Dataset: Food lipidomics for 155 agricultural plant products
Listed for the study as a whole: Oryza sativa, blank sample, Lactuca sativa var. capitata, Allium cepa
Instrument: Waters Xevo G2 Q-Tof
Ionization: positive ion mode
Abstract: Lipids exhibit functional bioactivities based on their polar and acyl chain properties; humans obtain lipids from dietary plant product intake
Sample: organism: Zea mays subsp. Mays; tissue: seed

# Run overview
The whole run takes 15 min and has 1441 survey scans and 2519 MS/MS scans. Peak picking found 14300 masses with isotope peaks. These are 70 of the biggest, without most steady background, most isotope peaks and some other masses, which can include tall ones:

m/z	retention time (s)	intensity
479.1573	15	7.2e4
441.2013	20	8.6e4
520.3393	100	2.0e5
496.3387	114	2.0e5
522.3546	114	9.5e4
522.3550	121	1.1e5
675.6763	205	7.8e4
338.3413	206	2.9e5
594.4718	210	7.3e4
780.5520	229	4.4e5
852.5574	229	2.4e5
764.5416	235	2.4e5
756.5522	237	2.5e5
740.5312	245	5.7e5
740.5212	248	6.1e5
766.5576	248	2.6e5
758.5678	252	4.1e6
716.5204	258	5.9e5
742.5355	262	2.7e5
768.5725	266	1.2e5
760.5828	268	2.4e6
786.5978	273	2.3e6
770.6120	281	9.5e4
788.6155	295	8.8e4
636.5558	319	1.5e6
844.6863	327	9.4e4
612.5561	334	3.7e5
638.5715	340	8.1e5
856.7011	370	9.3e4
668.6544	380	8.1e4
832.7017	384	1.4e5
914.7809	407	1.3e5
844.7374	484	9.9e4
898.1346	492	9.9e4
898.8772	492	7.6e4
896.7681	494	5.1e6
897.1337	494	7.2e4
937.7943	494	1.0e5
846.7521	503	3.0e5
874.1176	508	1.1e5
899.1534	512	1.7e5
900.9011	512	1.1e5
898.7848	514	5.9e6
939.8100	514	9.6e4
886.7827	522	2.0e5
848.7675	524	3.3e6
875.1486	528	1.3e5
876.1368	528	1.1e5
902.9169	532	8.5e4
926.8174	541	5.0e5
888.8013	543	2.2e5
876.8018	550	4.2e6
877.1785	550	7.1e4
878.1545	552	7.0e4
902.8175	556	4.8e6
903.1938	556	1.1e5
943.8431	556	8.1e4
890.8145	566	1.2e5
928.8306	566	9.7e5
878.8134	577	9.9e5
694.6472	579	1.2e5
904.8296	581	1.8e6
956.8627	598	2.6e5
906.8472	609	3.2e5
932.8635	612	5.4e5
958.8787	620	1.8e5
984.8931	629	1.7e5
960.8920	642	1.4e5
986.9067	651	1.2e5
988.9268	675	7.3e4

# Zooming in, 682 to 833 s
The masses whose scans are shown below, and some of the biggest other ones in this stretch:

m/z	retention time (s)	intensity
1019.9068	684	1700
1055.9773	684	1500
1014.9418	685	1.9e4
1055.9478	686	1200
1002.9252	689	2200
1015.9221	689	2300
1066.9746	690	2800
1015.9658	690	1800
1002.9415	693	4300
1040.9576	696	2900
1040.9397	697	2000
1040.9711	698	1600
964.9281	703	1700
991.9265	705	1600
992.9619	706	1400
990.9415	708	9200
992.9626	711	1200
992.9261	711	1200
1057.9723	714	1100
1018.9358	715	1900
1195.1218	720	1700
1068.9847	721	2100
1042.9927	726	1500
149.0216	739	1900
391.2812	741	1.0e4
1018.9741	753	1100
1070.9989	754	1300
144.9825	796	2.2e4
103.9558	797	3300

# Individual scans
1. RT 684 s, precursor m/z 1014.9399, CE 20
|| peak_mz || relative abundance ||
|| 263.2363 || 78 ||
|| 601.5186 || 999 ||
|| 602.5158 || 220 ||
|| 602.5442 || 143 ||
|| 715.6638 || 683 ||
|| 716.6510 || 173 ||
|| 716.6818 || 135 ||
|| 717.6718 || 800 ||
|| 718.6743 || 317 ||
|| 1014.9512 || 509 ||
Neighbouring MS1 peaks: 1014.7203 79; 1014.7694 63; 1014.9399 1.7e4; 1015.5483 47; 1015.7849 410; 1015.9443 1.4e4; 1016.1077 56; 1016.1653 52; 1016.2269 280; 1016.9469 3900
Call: Ion formula C65H124NO6+; adduct and structure open.
Annotated peaks:
m/z 1014.9512 precursor
m/z 717.6718 C47H89O4+
m/z 716.6510 C46H86NO4+
m/z 715.6638 C47H87O4+
m/z 602.5158 C38H68NO4+
m/z 601.5186 C39H69O4+
m/z 263.2363 C18H31O+

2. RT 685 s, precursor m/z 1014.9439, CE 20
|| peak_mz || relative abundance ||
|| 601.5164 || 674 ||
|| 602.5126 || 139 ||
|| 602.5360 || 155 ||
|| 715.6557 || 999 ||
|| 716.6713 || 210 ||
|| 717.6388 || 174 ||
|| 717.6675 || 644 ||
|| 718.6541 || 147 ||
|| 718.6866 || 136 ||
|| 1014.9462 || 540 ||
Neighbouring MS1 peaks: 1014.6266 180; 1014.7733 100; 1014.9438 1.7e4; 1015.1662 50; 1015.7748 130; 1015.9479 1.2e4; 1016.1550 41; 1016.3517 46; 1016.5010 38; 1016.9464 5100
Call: Ion formula C65H124NO6+; adduct and structure open. Likely class: Glycerolipids. This scan alone may not settle the call.
Annotated peaks:
m/z 1014.9462 precursor
m/z 717.6675 C46H87NO4+•
m/z 717.6388 C46H85O5+
m/z 716.6713 C47H88O4+•
m/z 715.6557 C47H87O4+
m/z 602.5360 C35H72NO6+
m/z 602.5126 C38H68NO4+
m/z 601.5164 C39H69O4+

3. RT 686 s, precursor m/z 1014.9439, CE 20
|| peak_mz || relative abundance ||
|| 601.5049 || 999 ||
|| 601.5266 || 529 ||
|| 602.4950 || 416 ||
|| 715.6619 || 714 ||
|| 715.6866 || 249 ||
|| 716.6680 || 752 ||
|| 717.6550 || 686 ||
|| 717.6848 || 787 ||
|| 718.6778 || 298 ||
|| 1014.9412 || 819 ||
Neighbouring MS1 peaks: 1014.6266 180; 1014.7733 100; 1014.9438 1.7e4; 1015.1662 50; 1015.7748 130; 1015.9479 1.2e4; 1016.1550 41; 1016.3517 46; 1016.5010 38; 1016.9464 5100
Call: Ion formula C65H124NO6+; adduct and structure open. This scan alone may not settle the call.
Annotated peaks:
m/z 1014.9412 precursor
m/z 716.6680 C47H88O4+•
m/z 715.6866 C47H89NO3+•
m/z 715.6619 C47H87O4+
m/z 601.5049 C38H67NO4+•

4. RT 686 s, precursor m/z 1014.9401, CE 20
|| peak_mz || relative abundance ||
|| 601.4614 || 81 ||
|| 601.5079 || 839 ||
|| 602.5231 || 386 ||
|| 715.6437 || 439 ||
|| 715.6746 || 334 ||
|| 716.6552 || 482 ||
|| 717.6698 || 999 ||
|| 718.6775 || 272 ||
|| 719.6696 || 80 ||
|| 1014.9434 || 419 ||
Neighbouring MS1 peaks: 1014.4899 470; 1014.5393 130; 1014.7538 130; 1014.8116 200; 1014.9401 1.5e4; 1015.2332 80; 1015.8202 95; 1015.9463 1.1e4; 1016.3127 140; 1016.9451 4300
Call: Ion formula C65H124NO6+; adduct and structure open. Likely class: Glycerolipids.
Annotated peaks:
m/z 1014.9434 precursor
m/z 716.6552 C46H86NO4+
m/z 715.6437 C46H85NO4+•
m/z 602.5231 C39H70O4+•
m/z 601.5079 C38H67NO4+•

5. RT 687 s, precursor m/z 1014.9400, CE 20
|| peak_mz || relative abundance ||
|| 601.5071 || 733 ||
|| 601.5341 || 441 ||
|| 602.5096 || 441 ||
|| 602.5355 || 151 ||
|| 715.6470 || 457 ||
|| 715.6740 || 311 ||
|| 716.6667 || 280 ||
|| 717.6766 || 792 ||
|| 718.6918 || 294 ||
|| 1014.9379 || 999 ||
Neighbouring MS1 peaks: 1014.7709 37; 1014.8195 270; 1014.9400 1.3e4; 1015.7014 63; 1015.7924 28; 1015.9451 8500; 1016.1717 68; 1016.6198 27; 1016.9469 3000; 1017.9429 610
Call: Ion formula C65H124NO6+; adduct and structure open. Likely class: Glycerolipids. This scan alone may not settle the call.
Annotated peaks:
m/z 1014.9379 precursor
m/z 717.6766 C47H89O4+
m/z 716.6667 C47H88O4+•
m/z 715.6470 C46H85NO4+•
m/z 601.5071 C38H67NO4+•

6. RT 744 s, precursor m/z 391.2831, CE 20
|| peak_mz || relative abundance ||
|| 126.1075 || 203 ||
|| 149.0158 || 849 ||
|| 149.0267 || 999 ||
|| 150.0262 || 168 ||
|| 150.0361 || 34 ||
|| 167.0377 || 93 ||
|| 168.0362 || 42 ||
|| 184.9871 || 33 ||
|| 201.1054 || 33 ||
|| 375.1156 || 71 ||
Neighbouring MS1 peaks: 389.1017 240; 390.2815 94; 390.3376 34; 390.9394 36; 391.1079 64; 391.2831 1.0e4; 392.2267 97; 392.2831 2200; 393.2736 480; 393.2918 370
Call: C24H39O4+; most likely C24H38O4 as [M+H]+. No structure assigned. Much of the strong signal is not assigned to this ion.

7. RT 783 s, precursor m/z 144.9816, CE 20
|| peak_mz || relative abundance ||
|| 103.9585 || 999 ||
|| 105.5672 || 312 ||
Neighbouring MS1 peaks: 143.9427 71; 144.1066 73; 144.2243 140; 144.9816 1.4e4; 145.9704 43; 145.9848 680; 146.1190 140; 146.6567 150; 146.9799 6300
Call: Reads as inorganic or metal-containing ion. This scan alone may not settle the call.

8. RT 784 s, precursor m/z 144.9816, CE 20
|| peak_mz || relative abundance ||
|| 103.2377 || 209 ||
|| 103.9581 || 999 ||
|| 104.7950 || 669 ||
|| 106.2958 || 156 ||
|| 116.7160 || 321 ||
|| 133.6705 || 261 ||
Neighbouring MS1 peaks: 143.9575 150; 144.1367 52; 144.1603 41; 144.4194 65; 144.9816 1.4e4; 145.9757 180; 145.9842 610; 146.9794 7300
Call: Reads as inorganic or metal-containing ion. This scan alone may not settle the call.

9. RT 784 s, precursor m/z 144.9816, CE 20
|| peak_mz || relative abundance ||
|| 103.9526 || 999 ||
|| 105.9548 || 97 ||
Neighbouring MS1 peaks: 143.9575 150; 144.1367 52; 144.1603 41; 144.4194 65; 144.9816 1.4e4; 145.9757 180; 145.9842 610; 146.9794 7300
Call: Reads as inorganic or metal-containing ion. This scan alone may not settle the call.

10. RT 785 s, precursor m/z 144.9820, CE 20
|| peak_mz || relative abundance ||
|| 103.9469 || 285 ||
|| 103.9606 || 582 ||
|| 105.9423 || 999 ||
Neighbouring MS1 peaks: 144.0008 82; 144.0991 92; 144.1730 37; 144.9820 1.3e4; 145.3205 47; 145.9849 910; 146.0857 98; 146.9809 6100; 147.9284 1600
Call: Best ion formula, uncertain: C5H2N2NaS+. This scan alone may not settle the call. Much of the strong signal is not assigned to this ion.

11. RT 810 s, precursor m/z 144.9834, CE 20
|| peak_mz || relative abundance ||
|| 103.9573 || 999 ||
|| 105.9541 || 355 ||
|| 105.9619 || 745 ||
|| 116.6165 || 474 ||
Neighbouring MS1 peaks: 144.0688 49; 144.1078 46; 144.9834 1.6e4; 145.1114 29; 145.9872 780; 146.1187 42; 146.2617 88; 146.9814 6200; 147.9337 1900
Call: Reads as inorganic or metal-containing ion.

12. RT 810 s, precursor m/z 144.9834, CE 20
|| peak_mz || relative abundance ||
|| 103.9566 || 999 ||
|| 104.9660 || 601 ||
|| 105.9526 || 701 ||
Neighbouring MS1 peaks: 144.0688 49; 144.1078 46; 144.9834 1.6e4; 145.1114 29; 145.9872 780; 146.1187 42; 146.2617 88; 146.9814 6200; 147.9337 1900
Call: Reads as inorganic or metal-containing ion.

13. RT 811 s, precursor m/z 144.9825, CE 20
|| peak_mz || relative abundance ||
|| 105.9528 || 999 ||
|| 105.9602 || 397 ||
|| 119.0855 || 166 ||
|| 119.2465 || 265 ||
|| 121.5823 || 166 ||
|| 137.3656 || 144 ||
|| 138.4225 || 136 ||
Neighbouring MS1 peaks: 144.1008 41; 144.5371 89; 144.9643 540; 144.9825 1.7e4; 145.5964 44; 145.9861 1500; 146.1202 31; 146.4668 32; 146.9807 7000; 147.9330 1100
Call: Best ion formula, uncertain: C5H2N2NaS+. This scan alone may not settle the call. Much of the strong signal is not assigned to this ion.

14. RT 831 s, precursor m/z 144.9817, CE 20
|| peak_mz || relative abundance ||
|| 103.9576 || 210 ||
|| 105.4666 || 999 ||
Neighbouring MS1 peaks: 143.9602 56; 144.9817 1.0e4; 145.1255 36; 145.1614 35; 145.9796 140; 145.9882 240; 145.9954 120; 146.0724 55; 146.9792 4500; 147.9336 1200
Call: Reads as inorganic or metal-containing ion. This scan alone may not settle the call.

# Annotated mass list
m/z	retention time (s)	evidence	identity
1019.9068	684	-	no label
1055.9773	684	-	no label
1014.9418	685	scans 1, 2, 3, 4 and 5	C65H124NO6+
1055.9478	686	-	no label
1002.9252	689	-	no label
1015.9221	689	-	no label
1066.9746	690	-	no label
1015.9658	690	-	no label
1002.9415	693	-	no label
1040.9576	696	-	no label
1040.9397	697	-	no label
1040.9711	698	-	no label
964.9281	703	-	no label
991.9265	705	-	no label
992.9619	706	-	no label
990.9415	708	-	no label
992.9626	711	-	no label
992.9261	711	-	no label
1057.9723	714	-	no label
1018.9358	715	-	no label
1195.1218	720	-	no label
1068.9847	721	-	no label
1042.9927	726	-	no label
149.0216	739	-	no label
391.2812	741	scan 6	probably C24H38O4 [M+H]+ (the spectrum may be mixed)
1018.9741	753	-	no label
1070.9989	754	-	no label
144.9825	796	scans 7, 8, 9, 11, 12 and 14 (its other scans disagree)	probably an inorganic or metal-containing ion
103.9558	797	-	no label